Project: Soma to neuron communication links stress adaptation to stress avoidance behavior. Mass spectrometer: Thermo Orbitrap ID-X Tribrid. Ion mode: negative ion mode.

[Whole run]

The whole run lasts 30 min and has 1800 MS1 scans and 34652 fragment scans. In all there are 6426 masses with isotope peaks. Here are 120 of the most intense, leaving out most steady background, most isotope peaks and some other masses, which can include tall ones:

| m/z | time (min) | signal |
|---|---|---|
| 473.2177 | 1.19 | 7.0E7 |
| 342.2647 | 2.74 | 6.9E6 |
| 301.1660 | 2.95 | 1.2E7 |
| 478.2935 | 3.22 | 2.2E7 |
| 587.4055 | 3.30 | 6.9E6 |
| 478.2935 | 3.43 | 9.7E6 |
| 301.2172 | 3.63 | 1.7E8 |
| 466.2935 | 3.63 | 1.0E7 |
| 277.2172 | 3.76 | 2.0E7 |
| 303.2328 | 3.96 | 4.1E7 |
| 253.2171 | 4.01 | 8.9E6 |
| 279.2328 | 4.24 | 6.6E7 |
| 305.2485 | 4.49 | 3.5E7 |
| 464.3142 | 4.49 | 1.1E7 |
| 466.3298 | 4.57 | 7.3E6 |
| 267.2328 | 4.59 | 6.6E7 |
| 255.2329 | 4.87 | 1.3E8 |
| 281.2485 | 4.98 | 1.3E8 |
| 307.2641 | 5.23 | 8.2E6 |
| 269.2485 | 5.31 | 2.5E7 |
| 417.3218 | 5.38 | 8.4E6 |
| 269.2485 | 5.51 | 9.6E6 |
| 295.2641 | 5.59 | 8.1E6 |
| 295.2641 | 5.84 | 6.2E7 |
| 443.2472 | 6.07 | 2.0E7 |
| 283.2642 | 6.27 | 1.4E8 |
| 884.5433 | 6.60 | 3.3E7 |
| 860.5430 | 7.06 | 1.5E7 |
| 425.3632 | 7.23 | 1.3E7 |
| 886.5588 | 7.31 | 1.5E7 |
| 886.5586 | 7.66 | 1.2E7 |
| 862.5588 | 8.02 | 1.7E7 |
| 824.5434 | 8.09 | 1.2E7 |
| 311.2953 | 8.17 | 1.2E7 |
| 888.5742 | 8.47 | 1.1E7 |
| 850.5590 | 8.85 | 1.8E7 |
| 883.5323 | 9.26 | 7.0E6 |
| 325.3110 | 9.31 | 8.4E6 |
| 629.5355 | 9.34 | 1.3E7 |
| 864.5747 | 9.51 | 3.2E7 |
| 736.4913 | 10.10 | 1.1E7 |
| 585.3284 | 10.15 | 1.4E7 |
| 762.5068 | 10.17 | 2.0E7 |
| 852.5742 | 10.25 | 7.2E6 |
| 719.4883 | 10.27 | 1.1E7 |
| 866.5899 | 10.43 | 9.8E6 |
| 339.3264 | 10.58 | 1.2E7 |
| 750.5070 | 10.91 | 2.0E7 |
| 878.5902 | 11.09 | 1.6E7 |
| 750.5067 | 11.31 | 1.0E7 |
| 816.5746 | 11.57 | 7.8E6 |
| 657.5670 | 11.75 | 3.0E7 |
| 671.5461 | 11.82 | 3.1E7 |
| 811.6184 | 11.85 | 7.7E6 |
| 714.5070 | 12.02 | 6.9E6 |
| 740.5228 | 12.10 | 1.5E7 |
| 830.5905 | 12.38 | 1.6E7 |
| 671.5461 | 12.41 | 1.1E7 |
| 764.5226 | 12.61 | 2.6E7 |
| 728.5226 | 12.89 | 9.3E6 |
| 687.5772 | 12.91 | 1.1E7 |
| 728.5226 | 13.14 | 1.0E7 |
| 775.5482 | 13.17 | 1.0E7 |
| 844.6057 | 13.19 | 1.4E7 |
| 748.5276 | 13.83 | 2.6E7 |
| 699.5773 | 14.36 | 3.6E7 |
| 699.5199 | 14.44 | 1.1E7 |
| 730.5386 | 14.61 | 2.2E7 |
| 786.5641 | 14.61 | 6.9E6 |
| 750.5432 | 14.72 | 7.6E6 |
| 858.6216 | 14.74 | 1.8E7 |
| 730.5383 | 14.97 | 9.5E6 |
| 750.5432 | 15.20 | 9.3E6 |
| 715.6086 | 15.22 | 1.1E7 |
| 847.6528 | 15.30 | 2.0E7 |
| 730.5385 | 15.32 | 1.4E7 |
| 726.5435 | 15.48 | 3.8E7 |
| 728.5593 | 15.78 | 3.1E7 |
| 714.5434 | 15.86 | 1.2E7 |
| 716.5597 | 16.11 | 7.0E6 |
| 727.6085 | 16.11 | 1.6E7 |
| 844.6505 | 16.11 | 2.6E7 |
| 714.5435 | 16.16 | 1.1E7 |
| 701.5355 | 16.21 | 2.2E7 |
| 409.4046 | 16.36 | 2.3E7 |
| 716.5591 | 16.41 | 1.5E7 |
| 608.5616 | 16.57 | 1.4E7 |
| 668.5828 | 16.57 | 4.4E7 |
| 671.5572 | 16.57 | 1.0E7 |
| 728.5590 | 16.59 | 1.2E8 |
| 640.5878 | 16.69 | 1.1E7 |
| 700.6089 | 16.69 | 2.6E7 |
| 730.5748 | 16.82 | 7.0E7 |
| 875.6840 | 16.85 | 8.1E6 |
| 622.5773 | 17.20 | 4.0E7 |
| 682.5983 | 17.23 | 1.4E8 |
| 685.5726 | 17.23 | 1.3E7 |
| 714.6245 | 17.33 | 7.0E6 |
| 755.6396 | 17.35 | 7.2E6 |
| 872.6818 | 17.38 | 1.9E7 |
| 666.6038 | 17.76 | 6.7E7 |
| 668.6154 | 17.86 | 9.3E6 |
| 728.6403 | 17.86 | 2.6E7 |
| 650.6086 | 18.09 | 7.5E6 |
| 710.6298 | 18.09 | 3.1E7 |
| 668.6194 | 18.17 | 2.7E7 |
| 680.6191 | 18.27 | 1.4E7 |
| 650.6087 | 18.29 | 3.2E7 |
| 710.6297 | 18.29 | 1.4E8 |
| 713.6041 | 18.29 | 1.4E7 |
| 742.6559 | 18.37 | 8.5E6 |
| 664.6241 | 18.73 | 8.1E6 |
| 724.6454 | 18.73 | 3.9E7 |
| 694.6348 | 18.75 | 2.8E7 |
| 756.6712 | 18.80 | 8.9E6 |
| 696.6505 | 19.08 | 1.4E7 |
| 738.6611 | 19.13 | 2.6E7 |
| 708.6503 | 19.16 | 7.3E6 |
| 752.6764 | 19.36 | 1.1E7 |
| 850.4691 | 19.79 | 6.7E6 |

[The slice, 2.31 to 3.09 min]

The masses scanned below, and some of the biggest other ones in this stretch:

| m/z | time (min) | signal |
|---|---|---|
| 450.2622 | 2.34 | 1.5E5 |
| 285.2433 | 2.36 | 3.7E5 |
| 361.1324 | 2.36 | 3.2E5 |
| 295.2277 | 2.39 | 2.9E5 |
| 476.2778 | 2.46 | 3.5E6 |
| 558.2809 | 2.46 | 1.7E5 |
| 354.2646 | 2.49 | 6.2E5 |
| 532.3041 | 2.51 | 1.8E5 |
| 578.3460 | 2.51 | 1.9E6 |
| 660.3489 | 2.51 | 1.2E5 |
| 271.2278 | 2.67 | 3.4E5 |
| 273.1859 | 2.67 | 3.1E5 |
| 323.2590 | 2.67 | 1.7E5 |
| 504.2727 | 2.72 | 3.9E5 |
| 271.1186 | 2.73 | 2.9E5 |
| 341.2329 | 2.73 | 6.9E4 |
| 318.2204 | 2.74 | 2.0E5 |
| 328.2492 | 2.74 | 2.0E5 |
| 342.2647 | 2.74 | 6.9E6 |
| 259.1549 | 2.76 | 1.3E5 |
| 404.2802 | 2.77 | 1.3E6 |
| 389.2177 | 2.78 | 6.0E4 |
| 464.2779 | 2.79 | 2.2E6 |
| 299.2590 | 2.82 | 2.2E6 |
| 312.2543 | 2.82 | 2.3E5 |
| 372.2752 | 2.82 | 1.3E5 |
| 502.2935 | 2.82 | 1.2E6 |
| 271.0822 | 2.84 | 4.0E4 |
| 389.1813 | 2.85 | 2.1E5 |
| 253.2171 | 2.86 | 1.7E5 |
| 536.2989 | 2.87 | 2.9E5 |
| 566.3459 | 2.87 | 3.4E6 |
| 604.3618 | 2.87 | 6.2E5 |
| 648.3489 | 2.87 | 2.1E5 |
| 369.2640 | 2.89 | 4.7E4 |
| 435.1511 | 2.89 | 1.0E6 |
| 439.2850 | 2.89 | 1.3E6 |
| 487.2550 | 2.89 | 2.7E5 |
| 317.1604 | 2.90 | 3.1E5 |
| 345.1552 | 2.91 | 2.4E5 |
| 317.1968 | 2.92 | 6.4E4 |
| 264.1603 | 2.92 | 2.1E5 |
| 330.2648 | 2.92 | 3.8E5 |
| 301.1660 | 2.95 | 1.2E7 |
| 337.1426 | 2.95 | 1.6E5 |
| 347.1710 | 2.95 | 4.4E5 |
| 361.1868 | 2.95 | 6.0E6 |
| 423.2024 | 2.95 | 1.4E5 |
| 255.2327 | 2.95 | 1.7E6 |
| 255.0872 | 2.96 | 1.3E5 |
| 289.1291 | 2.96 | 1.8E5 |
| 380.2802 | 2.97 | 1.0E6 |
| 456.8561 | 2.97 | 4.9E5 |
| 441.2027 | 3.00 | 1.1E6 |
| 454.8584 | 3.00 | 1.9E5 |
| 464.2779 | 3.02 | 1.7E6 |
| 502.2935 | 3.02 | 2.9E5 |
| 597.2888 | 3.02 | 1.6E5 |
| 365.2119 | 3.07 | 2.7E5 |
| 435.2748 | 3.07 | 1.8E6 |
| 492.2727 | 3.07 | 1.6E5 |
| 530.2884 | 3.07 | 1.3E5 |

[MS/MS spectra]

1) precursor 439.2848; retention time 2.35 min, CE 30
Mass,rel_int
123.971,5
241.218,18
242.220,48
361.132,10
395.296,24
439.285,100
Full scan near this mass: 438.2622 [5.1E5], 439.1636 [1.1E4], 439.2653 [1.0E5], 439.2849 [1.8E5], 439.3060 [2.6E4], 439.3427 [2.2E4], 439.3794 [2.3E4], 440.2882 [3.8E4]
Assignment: Best ion formula, uncertain: C28H39O4-. The spectrum may be mixed.

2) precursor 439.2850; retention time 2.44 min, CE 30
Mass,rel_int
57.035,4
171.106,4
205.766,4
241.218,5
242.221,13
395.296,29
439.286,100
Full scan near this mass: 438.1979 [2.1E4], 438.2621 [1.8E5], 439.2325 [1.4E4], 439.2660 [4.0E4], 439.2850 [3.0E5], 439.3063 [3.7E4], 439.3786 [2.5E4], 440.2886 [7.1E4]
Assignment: Best ion formula, uncertain: C28H39O4-. This scan alone may not settle the call. Estimated probability 0.82.
Annotated peaks:
  57.035 = C3H5O-
  241.218 = C15H29O2- (C13H10O2 lost)
  395.296 = C27H39O2- (CO2 lost)
  439.286 = precursor

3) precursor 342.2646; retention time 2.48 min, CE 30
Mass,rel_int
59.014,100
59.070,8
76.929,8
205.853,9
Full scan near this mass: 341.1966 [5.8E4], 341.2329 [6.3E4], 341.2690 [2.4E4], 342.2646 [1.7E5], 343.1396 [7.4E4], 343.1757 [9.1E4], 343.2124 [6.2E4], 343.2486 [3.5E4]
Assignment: Ion formula C19H36NO4-; adduct and structure open. Estimated probability 0.92.
Annotated peaks:
  59.014 = C2H3O2-

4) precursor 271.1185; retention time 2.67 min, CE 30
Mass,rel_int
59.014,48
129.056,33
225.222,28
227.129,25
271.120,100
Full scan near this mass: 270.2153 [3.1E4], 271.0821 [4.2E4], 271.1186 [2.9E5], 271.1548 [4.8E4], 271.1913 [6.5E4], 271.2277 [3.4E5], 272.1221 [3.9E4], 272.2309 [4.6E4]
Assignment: Ion formula C13H19O6-; adduct and structure open. Estimated probability 0.91.
Annotated peaks:
  59.014 = C2H3O2-
  129.056 = C6H9O3- (C7H10O3 lost)
  227.129 = C12H19O4- (CO2 lost)
  271.120 = precursor

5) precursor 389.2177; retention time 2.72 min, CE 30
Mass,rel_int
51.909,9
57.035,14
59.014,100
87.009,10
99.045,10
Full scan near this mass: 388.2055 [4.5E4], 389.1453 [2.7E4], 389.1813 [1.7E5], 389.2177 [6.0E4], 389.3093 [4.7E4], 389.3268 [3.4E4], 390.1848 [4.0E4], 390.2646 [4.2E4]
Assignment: Ion formula C19H33O8-; adduct and structure open. Estimated probability 1.00.
Annotated peaks:
  57.035 = C3H5O-
  59.014 = C2H3O2-
  87.009 = C3H3O3-
  99.045 = C5H7O2-

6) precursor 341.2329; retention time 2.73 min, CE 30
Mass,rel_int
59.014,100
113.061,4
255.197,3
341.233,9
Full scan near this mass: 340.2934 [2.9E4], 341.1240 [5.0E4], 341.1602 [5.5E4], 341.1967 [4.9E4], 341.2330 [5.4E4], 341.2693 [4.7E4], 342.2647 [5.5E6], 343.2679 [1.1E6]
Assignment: Ion formula C19H33O5-; adduct and structure open. Estimated probability 0.95.
Annotated peaks:
  59.014 = C2H3O2-
  341.233 = precursor

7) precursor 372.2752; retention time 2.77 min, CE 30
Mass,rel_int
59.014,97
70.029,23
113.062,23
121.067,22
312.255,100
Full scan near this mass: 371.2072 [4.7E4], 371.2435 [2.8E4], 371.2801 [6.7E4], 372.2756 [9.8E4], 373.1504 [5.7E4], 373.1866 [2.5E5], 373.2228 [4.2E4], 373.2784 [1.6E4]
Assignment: Ion formula C20H38NO5-; adduct and structure open. Estimated probability 0.96.
Annotated peaks:
  59.014 = C2H3O2-
  70.029 = C3H4NO-
  312.255 = C18H34NO3- (C2H4O2 lost)

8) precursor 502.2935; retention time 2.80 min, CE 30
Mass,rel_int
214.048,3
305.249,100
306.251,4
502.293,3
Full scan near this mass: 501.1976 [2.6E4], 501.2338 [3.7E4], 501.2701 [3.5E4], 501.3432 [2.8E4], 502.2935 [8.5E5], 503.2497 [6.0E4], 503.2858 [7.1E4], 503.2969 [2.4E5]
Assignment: LPE 20:3, C25H46NO7P, [M-H]-; lysophosphatidylethanolamine by its class-specific fragments.
Annotated peaks:
  305.249 = C20H33O2- (C5H12NO5P lost)
  502.293 = precursor

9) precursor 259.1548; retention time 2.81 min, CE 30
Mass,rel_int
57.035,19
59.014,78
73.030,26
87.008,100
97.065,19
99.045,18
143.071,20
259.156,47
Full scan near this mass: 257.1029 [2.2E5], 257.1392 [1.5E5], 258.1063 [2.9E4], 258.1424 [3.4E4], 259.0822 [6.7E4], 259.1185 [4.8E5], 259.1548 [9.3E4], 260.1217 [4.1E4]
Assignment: Ion formula C13H23O5-; adduct and structure open. Estimated probability 1.00.
Annotated peaks:
  57.035 = C3H5O-
  59.014 = C2H3O2-
  73.030 = C3H5O2- (C10H18O3 lost)
  87.008 = C3H3O3- (C10H20O2 lost)
  97.065 = C6H9O- (C7H14O4 lost)
  99.045 = C5H7O2- (C8H16O3 lost)
  143.071 = C7H11O3- (C6H12O2 lost)
  259.156 = precursor

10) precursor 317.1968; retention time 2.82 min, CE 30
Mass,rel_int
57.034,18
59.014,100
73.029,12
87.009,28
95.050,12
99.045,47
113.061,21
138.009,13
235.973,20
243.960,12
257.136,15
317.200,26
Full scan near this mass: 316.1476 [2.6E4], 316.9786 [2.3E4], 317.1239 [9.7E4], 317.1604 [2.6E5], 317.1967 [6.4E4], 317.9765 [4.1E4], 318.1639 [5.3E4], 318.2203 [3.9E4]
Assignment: Ion formula C16H29O6-; adduct and structure open. Estimated probability 0.98.
Annotated peaks:
  57.034 = C3H5O-
  59.014 = C2H3O2-
  73.029 = C3H5O2-
  87.009 = C3H3O3-
  95.050 = C6H7O-
  99.045 = C5H7O2-
  113.061 = C6H9O2-
  317.200 = precursor

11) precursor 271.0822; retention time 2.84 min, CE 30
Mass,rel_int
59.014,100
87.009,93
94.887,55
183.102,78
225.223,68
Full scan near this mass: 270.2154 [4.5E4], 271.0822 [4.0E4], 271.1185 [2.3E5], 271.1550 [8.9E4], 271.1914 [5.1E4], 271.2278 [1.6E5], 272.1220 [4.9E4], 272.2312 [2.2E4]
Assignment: Best ion formula, uncertain: C12H15O7-. Estimated probability 0.72. The spectrum may be mixed.
Annotated peaks:
  59.014 = C2H3O2-
  87.009 = C3H3O3- (C9H12O4 lost)
  183.102 = C10H15O3- (C2O4 lost)

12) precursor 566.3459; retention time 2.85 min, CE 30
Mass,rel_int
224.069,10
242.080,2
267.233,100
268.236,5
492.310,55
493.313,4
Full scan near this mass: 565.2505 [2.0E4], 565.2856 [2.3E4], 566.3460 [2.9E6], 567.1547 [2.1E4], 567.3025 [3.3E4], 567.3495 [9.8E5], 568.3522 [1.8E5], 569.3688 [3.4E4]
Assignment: Ion formula C27H53NO9P-; adduct and structure open. Estimated probability 1.00.
Annotated peaks:
  224.069 = C7H15NO5P-
  267.233 = C17H31O2-
  492.310 = C24H47NO7P- (C3H6O2 lost)

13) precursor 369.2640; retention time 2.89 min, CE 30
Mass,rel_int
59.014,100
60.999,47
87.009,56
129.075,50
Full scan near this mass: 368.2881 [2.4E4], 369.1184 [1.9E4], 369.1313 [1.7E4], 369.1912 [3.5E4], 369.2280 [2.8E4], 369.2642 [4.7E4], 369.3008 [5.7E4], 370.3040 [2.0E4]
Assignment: Ion formula C21H37O5-; adduct and structure open. Estimated probability 0.94.
Annotated peaks:
  59.014 = C2H3O2-
  87.009 = C3H3O3-

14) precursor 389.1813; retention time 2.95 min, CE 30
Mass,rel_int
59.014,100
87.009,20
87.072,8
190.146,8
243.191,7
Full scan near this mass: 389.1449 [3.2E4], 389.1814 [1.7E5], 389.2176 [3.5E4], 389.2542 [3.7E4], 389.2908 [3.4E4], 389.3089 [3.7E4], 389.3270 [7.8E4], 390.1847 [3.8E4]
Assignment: Ion formula C18H29O9-; adduct and structure open. Estimated probability 0.90.
Annotated peaks:
  59.014 = C2H3O2-
  87.009 = C3H3O3-

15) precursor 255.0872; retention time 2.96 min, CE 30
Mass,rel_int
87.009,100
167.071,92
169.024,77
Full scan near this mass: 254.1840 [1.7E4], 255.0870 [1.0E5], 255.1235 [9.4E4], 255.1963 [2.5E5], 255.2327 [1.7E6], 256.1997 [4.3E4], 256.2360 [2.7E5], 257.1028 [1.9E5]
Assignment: Ion formula C12H15O6-; adduct and structure open. Estimated probability 0.91.
Annotated peaks:
  87.009 = C3H3O3- (C9H12O3 lost)
  167.071 = C9H11O3- (C3H4O3 lost)

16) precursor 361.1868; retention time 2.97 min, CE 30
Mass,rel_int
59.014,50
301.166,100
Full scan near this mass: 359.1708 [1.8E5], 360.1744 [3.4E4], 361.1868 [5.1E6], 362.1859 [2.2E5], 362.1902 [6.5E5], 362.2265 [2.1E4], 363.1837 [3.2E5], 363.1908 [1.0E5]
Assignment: Ion formula C17H29O8-; adduct and structure open. Estimated probability 0.94.
Annotated peaks:
  59.014 = C2H3O2-
  301.166 = C15H25O6- (C2H4O2 lost)

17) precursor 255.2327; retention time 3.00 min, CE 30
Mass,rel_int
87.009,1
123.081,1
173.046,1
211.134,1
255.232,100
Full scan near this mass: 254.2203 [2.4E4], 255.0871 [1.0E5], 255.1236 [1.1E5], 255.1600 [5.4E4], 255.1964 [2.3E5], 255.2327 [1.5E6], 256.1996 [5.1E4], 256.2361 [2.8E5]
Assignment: Best ion formula, uncertain: C16H31O2-. This scan alone may not settle the call.

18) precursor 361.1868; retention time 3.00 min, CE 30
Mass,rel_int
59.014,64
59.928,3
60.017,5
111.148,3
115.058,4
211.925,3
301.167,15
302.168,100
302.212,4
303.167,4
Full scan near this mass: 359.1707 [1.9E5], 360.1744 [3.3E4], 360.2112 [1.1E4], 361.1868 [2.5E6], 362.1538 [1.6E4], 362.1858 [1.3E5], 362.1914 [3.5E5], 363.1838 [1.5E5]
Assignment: Best ion formula, uncertain: C17H29O8-. Another ion of the same compound would help confirm this. Some main peaks are unassigned, so the spectrum may be mixed.

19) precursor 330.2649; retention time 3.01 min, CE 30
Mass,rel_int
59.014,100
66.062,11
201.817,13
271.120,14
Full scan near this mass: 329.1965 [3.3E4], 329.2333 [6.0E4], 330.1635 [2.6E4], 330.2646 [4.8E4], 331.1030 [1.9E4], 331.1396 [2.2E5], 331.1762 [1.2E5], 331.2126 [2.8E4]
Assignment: Best ion formula, uncertain: C18H36NO4-. Estimated probability 0.63.
Annotated peaks:
  59.014 = C2H3O2-

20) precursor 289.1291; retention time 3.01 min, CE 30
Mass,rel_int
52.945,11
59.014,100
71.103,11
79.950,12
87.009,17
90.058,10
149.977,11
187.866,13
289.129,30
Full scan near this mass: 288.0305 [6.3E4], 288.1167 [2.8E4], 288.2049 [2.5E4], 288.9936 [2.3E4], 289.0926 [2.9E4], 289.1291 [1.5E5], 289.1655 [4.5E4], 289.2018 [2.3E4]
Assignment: Ion formula C13H21O7-; adduct and structure open. This scan alone may not settle the call. Estimated probability 0.96. The spectrum may be mixed.
Annotated peaks:
  59.014 = C2H3O2-
  87.009 = C3H3O3-
  289.129 = precursor

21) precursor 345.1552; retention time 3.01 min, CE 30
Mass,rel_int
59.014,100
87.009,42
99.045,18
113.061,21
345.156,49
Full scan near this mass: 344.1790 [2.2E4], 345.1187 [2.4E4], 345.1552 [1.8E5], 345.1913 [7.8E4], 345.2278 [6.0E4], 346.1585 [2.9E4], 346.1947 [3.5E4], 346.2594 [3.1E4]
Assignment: Best ion formula, uncertain: C16H25O8-. Estimated probability 0.90.
Annotated peaks:
  59.014 = C2H3O2-
  87.009 = C3H3O3-
  99.045 = C5H7O2-
  113.061 = C6H9O2-
  345.156 = precursor

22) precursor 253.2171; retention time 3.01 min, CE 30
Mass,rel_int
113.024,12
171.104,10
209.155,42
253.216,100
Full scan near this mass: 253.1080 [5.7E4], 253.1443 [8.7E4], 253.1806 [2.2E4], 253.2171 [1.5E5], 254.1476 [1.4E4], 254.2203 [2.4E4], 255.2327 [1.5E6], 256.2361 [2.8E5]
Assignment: C16H29O2-; most likely C16H30O2 as [M-H]-. No structure assigned. Estimated probability 0.73. The spectrum may be mixed.
Annotated peaks:
  209.155 = C13H21O2- (C3H8 lost)
  253.216 = precursor

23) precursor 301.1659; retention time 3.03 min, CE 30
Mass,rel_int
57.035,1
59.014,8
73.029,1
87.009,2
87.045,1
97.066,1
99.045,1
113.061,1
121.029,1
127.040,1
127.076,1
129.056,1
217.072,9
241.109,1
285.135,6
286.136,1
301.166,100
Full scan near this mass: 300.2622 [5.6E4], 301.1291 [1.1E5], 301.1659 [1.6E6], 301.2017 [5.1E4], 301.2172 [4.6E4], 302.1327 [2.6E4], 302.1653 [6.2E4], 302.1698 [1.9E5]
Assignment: Comes out with scan 16, and the two masses fit one molecule, C15H26O6, as [M+CH3COO]- there and [M-H]- here. Going by this scan only: Ranked ion formulas (unconfirmed): C15H25O6-, score 0.54. The first would be C15H26O6 as [M-H]-. Under C15H25O6-: fragments: 285.135 C14H21O6-, 241.109 C12H17O5-, 217.072 C9H13O6-, 129.056 C6H9O3-, 127.076 C7H11O2-, 127.040 C6H7O3-, 121.029 C7H5O2-, 113.061 C6H9O2-, 99.045 C5H7O2-, 97.066 C6H9O-, 87.045 C4H7O2-, 87.009 C3H3O3-, 73.029 C3H5O2-, 59.014 C2H3O2-, 57.035 C3H5O-.

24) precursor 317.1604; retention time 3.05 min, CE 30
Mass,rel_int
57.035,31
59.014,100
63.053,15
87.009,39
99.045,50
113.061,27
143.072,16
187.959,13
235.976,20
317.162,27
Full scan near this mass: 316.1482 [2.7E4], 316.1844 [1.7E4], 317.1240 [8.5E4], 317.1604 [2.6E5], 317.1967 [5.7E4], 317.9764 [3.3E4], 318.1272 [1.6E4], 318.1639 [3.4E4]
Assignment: Ion formula C15H25O7-; adduct and structure open. Estimated probability 0.92.
Annotated peaks:
  57.035 = C3H5O-
  59.014 = C2H3O2-
  87.009 = C3H3O3-
  99.045 = C5H7O2-
  113.061 = C6H9O2-
  143.072 = C7H11O3- (C8H14O4 lost)
  317.162 = precursor

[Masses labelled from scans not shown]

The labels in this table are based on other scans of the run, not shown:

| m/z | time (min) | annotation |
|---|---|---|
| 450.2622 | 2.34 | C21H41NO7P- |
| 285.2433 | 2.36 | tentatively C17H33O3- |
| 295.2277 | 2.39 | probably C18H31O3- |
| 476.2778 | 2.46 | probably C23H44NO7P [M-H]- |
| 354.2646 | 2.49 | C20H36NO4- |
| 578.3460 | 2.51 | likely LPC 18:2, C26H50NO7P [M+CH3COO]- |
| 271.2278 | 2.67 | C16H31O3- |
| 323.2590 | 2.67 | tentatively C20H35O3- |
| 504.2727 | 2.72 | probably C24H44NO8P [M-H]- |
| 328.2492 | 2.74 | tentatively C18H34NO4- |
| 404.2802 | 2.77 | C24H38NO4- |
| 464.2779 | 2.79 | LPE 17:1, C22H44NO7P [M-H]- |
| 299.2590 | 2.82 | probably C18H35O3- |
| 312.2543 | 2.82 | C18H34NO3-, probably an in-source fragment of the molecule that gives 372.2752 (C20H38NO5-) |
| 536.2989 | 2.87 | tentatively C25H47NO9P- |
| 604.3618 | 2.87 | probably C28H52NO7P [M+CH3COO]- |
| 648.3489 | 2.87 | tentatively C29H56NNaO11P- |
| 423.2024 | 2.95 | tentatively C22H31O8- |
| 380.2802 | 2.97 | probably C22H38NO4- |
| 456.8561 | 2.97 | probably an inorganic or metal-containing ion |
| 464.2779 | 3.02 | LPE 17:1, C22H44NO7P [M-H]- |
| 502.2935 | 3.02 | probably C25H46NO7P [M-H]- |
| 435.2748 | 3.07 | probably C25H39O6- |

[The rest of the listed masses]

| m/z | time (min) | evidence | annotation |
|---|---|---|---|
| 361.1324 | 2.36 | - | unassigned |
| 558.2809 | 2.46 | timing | probably [M-H+CH3COONa]- of the molecule that gives 476.2778 (C23H44NO7P) |
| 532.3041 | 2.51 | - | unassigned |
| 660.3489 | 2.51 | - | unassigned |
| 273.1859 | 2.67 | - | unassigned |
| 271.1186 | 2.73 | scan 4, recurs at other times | C13H19O6- (perhaps background, or a peak's tail) |
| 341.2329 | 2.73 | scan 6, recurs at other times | C19H33O5- (perhaps background, or a peak's tail) |
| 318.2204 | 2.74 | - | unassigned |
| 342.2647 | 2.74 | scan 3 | C19H36NO4- |
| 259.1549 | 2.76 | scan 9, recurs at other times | C13H23O5- (perhaps background, or a peak's tail) |
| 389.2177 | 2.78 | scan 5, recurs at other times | C19H33O8- (perhaps background, or a peak's tail) |
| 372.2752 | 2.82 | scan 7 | C20H38NO5- |
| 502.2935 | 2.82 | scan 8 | LPE 20:3, C25H46NO7P [M-H]- |
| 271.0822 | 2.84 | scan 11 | tentatively C12H15O7- (the spectrum may be mixed) |
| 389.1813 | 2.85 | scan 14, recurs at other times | C18H29O9- (perhaps background, or a peak's tail) |
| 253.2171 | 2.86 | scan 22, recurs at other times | probably C16H30O2 [M-H]- (the spectrum may be mixed) (perhaps background, or a peak's tail) |
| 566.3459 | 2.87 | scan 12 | C27H53NO9P- |
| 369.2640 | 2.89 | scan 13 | C21H37O5- |
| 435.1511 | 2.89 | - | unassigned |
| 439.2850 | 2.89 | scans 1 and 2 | tentatively C28H39O4- (the spectrum may be mixed) |
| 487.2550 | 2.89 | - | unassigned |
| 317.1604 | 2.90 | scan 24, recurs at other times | C15H25O7- (perhaps background, or a peak's tail) |
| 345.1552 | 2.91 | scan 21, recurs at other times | tentatively C16H25O8- (perhaps background, or a peak's tail) |
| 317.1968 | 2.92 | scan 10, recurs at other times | C16H29O6- (perhaps background, or a peak's tail) |
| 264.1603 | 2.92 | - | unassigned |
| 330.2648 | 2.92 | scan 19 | tentatively C18H36NO4- |
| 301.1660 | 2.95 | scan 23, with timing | probably [M-H]- of the molecule that gives 361.1868 (C15H26O6) |
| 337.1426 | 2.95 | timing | probably [M+Cl]- of the molecule that gives 361.1868 (C15H26O6) |
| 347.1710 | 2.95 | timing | probably [M+HCOO]- of the molecule that gives 361.1868 (C15H26O6) |
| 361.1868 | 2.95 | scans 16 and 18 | C17H29O8-, which with 301.1660, 347.1710 and 337.1426 fits [M+CH3COO]- of C15H26O6 |
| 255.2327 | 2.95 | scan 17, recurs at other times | tentatively C16H31O2- (perhaps background, or a peak's tail) |
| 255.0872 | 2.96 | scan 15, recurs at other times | C12H15O6- (perhaps background, or a peak's tail) |
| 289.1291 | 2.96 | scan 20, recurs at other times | probably C13H21O7- (the spectrum may be mixed) (perhaps background, or a peak's tail) |
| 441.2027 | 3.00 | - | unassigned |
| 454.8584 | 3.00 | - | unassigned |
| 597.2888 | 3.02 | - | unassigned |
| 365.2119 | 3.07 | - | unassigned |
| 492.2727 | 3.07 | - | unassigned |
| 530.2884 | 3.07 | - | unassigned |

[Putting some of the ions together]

- At 2.46 min, 2 masses probably come from one molecule, C23H44NO7P: 476.2778 [M-H]- and 558.2809 [M-H+CH3COONa]-.
- At 2.95 min, 4 masses probably come from one molecule, C15H26O6: 361.1868 [M+CH3COO]-, 301.1660 [M-H]-, 347.1710 [M+HCOO]- and 337.1426 [M+Cl]-.